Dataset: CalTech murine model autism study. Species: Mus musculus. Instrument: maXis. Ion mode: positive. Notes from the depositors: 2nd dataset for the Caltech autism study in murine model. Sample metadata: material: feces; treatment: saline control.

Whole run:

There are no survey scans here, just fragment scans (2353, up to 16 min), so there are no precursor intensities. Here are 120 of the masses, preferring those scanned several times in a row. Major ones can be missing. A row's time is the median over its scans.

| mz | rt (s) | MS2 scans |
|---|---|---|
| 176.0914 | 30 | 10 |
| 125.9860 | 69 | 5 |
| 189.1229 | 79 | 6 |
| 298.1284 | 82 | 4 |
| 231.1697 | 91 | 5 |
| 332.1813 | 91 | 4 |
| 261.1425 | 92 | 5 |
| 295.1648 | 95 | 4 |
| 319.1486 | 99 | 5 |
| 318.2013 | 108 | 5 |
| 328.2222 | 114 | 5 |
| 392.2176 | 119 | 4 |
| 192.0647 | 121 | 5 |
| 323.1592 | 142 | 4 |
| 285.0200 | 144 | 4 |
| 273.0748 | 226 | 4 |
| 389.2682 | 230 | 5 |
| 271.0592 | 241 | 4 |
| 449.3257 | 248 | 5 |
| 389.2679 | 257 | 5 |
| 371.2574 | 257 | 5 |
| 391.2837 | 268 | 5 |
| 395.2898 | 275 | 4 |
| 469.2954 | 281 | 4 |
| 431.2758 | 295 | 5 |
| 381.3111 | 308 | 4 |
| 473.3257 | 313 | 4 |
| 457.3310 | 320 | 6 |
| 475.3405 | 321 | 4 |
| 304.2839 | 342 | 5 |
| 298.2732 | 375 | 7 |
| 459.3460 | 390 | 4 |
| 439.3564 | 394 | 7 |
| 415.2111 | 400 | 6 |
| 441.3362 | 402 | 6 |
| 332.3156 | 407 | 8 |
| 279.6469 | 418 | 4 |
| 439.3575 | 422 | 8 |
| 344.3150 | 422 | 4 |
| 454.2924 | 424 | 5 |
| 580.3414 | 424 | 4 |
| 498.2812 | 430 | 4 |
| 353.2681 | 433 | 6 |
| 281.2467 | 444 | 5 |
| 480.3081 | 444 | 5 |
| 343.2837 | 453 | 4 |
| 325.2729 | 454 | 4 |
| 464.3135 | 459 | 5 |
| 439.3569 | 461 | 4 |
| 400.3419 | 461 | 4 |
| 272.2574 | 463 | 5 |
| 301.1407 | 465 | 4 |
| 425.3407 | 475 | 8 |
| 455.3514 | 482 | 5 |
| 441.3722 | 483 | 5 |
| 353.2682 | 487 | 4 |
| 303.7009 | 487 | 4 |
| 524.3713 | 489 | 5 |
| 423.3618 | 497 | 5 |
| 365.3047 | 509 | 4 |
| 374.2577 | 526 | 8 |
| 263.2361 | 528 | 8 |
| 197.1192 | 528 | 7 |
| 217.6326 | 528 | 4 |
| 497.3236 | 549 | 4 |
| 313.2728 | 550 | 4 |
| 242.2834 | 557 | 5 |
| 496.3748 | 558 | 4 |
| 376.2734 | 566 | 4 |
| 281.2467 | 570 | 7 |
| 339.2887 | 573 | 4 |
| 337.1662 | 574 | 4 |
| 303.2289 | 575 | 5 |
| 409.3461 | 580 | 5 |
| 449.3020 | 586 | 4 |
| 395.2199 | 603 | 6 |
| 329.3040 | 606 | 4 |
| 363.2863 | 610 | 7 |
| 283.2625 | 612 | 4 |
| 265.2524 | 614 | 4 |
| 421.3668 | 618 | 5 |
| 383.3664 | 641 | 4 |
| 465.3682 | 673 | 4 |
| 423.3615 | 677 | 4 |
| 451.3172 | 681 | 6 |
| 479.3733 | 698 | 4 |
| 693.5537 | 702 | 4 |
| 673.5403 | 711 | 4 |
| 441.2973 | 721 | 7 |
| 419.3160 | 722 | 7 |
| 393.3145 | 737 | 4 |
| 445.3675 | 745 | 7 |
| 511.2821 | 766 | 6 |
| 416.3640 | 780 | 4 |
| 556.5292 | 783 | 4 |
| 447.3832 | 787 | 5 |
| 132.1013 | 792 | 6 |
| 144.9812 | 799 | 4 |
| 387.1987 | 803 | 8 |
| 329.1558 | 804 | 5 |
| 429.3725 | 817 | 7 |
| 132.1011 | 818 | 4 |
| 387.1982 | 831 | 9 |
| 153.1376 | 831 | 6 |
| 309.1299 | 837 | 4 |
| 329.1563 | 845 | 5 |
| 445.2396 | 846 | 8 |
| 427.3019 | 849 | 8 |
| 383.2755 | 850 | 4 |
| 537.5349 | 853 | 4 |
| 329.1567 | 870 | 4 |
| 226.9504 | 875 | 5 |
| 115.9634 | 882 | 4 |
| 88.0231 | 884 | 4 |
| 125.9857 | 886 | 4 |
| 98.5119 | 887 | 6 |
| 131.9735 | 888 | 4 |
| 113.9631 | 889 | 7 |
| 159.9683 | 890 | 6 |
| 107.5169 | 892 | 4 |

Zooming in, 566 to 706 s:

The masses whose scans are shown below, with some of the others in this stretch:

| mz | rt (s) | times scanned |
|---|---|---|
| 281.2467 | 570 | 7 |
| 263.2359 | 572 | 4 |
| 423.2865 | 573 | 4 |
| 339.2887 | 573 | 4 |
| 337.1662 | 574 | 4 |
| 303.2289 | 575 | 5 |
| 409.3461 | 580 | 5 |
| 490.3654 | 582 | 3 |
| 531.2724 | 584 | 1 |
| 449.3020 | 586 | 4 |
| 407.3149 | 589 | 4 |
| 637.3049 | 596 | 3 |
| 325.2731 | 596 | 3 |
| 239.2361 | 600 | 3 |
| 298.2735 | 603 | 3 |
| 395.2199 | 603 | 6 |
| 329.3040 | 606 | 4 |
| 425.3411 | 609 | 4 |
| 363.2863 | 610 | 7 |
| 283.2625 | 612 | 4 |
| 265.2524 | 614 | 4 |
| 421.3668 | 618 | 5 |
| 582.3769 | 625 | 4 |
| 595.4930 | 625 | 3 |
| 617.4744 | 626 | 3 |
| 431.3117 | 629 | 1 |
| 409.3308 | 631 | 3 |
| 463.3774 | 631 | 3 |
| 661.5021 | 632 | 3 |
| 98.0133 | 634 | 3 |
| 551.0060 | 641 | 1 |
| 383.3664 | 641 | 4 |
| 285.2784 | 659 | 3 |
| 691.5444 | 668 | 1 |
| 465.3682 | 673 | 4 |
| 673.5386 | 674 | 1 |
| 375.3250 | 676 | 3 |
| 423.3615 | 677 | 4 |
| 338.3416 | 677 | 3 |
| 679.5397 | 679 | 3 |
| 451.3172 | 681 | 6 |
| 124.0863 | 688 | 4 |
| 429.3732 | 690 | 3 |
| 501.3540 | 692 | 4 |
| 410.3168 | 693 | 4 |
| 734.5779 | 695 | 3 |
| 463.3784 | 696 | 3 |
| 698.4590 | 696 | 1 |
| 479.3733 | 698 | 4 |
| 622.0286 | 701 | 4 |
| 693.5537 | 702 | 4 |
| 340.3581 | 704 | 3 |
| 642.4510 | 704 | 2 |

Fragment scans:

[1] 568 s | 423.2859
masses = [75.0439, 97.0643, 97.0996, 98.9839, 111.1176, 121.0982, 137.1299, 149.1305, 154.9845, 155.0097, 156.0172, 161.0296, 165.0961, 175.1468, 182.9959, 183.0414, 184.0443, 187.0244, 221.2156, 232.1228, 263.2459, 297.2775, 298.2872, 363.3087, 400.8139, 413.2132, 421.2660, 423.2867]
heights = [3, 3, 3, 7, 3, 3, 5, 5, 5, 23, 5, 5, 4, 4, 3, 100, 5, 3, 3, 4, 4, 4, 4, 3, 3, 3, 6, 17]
Tentative composition C21H44O6P+.
Structure candidates for C21H43O6P [M+H]+, most likely first: CCCCCCCCCCCCCCCC1OCC(COP(=O)(OC)OC)O1, p=0.19; 2,3-dihydroxypropyl [(Z)-octadec-9-enyl] hydrogen phosphate, CCCCCCCCC=CCCCCCCCCOP(=O)(O)OCC(O)CO, p=0.05; none of these, p=0.76
Fragment ions: 423.2867 = C21H44O6P+ (precursor); 183.0414 = C5H12O5P+; 155.0097 = C3H8O5P+; 98.9839 = H4O4P+

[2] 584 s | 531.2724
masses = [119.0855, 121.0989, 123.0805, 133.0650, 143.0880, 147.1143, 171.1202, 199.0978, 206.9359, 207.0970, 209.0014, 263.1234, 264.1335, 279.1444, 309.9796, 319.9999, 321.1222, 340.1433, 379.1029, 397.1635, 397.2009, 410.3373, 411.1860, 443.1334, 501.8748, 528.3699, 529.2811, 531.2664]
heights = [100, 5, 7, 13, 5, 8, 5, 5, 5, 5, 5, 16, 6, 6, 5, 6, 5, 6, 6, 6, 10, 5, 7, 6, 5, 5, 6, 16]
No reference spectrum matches. No confident formula. By mass alone: 123.0805 C8H11O+, 119.0855 C9H11+.

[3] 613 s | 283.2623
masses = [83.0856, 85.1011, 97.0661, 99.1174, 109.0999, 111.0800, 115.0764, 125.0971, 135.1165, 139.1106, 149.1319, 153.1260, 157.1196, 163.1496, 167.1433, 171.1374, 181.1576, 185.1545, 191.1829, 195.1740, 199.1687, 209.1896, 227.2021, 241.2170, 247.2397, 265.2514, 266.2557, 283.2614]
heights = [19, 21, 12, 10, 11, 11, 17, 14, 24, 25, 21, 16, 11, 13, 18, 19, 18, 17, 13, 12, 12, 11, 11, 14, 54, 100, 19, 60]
The ion is C18H35O2+.
Fragment ions: 283.2614 = C18H35O2+ (precursor); 265.2514 = C18H33O+ loss of H2O; 209.1896 = C14H25O+ loss of C4H10O; 199.1687 = C12H23O2+ loss of C6H12; 195.1740 = C13H23O+ loss of C5H12O; 181.1576 = C12H21O+; 171.1374 = C10H19O2+; 167.1433 = C11H19O+; 153.1260 = C10H17O+; 149.1319 = C11H17+; 139.1106 = C9H15O+; 135.1165 = C10H15+; 111.0800 = C7H11O+; 109.0999 = C8H13+; 85.1011 = C6H13+; 83.0856 = C6H11+

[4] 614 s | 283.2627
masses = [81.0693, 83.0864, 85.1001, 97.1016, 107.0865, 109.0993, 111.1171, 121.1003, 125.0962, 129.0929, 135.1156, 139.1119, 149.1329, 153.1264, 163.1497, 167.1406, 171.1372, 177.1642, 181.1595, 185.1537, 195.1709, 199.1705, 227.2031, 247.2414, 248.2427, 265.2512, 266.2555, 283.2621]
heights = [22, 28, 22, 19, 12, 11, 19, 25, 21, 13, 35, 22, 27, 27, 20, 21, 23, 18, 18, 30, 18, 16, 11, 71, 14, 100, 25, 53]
The ion is C18H35O2+.
Fragment ions: 283.2621 = C18H35O2+ (precursor); 265.2512 = C18H33O+ loss of H2O; 247.2414 = C18H31+ loss of 2 H2O; 185.1537 = C11H21O2+ loss of C7H14; 171.1372 = C10H19O2+; 153.1264 = C10H17O+; 149.1329 = C11H17+; 139.1119 = C9H15O+; 135.1156 = C10H15+; 125.0962 = C8H13O+; 121.1003 = C9H13+; 111.1171 = C8H15+; 97.1016 = C7H13+; 85.1001 = C6H13+; 81.0693 = C6H9+

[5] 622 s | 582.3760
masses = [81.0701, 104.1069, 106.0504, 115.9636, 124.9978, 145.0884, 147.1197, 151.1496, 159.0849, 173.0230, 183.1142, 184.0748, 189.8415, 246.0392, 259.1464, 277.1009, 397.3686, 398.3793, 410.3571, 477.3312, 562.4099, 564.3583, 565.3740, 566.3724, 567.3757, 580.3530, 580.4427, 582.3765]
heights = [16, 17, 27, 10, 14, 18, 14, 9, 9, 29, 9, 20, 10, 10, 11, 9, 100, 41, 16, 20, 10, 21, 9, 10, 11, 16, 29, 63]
Tentative composition C28H57NO9P+.

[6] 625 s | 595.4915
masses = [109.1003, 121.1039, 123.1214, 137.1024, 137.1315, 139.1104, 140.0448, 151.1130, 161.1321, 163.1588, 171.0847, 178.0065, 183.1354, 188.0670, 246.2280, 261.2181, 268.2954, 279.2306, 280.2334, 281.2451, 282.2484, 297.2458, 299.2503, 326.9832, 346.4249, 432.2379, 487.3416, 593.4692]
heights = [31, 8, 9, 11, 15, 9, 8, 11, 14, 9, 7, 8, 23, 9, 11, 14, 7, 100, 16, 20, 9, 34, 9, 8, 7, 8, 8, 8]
The ion is C36H67O6+.
Fragment ions: 279.2306 = C18H31O2+; 161.1321 = C12H17+; 139.1104 = C9H15O+; 137.1315 = C10H17+; 109.1003 = C8H13+

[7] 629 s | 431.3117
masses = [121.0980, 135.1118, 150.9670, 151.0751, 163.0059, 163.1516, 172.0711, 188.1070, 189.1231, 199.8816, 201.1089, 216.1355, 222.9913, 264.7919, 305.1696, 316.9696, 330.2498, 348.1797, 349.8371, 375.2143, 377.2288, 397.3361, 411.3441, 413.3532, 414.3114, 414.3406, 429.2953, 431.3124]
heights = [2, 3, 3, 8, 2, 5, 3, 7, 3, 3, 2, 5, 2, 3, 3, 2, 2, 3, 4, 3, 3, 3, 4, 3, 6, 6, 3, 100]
Tentative composition C25H44NaO4+. This ion alone may not settle the call.

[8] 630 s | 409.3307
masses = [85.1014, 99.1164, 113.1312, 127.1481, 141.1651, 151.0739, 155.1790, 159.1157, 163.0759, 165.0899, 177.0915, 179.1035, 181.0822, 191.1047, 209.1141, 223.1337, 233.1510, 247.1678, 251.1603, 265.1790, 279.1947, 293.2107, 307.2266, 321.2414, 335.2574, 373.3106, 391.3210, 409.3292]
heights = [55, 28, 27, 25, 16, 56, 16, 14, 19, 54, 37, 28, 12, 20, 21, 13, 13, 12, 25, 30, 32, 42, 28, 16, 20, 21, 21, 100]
Tentative composition C25H45O4+. This scan alone may not settle the call.
Fragment ions: 409.3292 = C25H45O4+ (precursor); 335.2574 = C21H35O3+ loss of C4H10O; 321.2414 = C20H33O3+ loss of C5H12O; 307.2266 = C19H31O3+; 293.2107 = C18H29O3+; 279.1947 = C17H27O3+; 265.1790 = C16H25O3+; 165.0899 = C10H13O2+; 159.1157 = C12H15+; 155.1790 = C11H23+; 151.0739 = C9H11O2+; 127.1481 = C9H19+; 113.1312 = C8H17+; 99.1164 = C7H15+; 85.1014 = C6H13+

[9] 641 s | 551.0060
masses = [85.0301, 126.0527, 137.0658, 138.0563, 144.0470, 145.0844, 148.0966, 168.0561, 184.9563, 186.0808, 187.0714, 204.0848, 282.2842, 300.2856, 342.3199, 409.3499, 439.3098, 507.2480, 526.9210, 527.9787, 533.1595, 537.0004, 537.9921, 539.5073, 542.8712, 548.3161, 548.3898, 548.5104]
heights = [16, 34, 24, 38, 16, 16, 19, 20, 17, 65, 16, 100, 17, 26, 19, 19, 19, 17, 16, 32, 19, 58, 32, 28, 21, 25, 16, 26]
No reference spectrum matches. No confident formula. By mass alone: 148.0966 C6H14NO3+.

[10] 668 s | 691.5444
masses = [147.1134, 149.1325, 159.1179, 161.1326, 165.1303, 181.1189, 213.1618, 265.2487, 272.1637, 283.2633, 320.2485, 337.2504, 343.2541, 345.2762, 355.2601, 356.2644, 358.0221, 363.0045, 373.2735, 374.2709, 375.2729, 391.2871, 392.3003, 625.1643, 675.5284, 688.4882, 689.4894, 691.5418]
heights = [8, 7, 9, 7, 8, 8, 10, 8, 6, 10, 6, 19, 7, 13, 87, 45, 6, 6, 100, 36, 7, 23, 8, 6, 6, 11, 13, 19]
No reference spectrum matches. No confident formula. By mass alone: 149.1325 C11H17+.

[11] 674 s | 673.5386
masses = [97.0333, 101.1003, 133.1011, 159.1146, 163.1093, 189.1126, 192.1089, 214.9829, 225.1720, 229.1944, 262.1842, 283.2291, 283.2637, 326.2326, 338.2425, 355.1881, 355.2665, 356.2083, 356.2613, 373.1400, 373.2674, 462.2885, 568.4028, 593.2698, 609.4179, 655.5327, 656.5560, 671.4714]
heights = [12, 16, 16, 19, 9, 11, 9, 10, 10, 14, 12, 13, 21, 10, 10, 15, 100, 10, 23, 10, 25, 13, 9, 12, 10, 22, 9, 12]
Tentative composition C42H73O6+.

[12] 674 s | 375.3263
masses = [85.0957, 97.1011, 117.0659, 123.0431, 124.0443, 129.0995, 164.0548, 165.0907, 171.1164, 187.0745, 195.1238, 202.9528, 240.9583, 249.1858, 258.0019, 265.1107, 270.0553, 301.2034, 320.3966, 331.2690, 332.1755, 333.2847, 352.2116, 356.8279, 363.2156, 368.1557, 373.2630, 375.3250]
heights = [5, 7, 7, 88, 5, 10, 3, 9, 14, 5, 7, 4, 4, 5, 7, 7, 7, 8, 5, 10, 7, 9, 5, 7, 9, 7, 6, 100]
Tentative composition C25H43O2+. This scan alone may not settle the call.
Fragment ions: 375.3250 = C25H43O2+ (precursor); 171.1164 = C13H15+; 165.0907 = C10H13O2+; 123.0431 = C7H7O2+; 97.1011 = C7H13+

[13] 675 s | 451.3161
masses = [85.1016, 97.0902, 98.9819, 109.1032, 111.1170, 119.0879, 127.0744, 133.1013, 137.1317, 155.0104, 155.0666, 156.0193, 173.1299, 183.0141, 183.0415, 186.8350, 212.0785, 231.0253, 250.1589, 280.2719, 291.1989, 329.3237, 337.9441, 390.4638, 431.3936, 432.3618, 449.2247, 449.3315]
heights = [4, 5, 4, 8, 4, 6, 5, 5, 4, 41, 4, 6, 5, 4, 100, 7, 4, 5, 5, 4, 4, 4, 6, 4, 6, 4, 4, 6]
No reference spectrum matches. Candidate ion formulas, none certain: C23H48O6P+, score 0.12. By mass alone: 133.1013 C10H13+.

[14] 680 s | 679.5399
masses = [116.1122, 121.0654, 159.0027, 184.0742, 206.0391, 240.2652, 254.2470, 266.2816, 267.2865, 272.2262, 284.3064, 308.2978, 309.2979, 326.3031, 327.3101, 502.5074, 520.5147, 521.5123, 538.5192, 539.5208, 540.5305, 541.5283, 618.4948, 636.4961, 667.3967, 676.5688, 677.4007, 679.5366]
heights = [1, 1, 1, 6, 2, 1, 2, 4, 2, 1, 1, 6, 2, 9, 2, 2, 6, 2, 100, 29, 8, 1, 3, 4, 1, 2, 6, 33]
The ion is C36H76N2O7P+.
Fragment ions: 679.5366 = C36H76N2O7P+ (precursor); 636.4961 = C34H71NO7P+ loss of C2H5N; 538.5192 = C34H68NO3+; 326.3031 = C20H40NO2+

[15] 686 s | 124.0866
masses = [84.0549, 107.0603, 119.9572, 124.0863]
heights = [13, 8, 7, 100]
Likely formula C6H9N3 ([M+H]+, ion C6H10N3+).
Structure candidates for C6H9N3 [M+H]+, most likely first: benzene-1,3,5-triamine, Nc1cc(N)cc(N)c1, p=0.28; benzene-1,2,4-triamine, Nc1ccc(N)c(N)c1, p=0.05; none of these, p=0.67
Fragment ions: 124.0863 = C6H10N3+ (precursor); 107.0603 = C6H7N2+ loss of NH3; 84.0549 = C3H6N3+ loss of C3H4

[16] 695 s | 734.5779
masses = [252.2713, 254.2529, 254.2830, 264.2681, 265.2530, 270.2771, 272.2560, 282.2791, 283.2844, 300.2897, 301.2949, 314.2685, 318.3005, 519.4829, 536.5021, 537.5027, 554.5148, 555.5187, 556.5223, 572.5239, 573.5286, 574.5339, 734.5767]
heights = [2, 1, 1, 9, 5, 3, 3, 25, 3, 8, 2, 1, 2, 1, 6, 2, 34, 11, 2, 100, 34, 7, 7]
Likely formula C40H79NO10 ([M+H]+, ion C40H80NO10+).
Fragment ions: 734.5767 = C40H80NO10+ (precursor); 572.5239 = C34H70NO5+; 536.5021 = C34H66NO3+; 300.2897 = C18H38NO2+; 282.2791 = C18H36NO+; 264.2681 = C18H34N+

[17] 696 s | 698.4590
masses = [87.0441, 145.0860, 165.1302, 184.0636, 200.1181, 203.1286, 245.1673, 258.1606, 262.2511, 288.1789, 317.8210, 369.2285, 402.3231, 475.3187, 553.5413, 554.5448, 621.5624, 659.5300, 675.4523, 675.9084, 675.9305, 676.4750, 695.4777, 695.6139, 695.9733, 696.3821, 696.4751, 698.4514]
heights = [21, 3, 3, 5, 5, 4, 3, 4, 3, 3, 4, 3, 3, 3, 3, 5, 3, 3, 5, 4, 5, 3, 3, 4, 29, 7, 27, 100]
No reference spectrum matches. No confident formula. By mass alone: 145.0860 C7H13O3+, 87.0441 C4H7O2+.

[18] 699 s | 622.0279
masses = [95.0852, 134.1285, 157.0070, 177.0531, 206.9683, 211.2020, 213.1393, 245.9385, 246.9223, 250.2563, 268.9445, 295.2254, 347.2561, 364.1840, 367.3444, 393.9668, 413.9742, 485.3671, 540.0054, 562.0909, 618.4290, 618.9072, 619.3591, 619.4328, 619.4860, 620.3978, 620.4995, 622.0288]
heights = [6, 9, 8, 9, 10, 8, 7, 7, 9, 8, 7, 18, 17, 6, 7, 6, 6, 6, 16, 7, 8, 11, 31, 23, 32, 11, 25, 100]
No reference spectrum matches. No confident formula. By mass alone: 134.1285 C5H16N3O+, 95.0852 C7H11+.

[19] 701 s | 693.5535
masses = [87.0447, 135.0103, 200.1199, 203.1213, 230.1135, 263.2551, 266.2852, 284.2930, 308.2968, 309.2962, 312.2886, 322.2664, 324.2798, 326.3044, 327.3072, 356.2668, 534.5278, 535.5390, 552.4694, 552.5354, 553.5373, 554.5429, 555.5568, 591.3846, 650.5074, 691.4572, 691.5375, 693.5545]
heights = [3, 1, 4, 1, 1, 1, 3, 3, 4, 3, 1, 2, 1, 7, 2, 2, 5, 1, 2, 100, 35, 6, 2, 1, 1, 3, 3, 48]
Lipid PE-Cer 35:0;O3 (C37H77N2O7P, [M+H]+); chains and positions are not fixed.
Fragment ions: 693.5545 = C37H78N2O7P+ (precursor); 326.3044 = C20H40NO2+

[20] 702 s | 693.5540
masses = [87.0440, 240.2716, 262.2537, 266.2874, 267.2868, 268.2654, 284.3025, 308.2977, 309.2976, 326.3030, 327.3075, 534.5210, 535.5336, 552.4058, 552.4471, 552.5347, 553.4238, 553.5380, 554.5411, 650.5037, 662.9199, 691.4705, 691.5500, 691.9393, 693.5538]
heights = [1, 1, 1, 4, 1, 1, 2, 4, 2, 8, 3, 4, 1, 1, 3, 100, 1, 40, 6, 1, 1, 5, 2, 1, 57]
Lipid PE-Cer 35:0;O3 (C37H77N2O7P, [M+H]+); chains and positions are not fixed.
Fragment ions: 693.5538 = C37H78N2O7P+ (precursor); 552.5347 = C35H70NO3+; 534.5210 = C35H68NO2+; 326.3030 = C20H40NO2+

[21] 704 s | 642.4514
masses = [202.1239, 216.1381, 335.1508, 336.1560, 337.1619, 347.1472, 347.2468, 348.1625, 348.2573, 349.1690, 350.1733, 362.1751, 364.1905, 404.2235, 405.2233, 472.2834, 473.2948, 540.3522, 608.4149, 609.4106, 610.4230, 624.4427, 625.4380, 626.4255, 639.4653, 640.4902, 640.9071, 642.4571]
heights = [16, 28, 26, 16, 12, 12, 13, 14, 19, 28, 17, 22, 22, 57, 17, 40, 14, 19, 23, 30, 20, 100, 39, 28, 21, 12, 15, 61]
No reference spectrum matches. No confident formula. Neutral losses: CH4O to 610.4230.

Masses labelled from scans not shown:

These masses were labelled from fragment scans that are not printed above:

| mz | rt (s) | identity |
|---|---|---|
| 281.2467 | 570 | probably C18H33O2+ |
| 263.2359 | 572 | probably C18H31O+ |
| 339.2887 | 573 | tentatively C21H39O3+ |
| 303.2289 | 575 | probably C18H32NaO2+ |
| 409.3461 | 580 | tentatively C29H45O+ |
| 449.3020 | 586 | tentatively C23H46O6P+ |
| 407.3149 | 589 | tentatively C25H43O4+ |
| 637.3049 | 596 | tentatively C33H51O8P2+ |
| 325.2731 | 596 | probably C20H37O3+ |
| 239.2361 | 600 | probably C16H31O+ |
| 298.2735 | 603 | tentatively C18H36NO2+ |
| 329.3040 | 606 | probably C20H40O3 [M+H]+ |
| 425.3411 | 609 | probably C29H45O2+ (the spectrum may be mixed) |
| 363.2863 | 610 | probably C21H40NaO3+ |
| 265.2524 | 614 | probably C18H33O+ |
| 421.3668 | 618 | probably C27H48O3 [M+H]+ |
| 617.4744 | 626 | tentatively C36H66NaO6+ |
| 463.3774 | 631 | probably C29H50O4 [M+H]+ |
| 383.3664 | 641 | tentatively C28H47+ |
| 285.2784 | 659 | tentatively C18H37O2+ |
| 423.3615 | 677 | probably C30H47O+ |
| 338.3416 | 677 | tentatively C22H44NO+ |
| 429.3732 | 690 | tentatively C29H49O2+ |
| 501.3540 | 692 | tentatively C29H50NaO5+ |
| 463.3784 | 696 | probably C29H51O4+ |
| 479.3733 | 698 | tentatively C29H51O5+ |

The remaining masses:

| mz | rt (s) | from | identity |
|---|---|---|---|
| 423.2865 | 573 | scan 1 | tentatively C21H44O6P+ |
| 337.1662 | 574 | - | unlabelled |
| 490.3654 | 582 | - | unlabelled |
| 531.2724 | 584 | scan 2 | unlabelled |
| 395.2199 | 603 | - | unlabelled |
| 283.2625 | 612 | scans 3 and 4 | C18H35O2+ |
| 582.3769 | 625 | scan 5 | tentatively C28H57NO9P+ |
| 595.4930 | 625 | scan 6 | C36H67O6+ |
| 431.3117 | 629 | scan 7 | tentatively C25H44NaO4+ |
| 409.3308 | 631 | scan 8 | tentatively C25H45O4+ |
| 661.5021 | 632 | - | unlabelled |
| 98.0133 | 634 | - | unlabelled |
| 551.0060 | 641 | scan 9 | unlabelled |
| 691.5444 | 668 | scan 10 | unlabelled |
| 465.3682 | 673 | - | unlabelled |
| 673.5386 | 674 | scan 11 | tentatively C42H73O6+ |
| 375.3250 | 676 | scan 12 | tentatively C25H43O2+ |
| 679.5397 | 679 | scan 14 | C36H76N2O7P+ |
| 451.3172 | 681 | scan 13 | unlabelled |
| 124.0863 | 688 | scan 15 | probably C6H9N3 [M+H]+ |
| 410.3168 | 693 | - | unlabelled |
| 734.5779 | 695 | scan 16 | probably C40H79NO10 [M+H]+ |
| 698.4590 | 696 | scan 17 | unlabelled |
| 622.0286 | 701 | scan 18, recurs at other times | unlabelled (perhaps background, or a peak's tail) |
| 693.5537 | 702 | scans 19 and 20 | PE-Cer 35:0;O3, C37H77N2O7P [M+H]+ |
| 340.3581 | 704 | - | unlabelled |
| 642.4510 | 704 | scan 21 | unlabelled |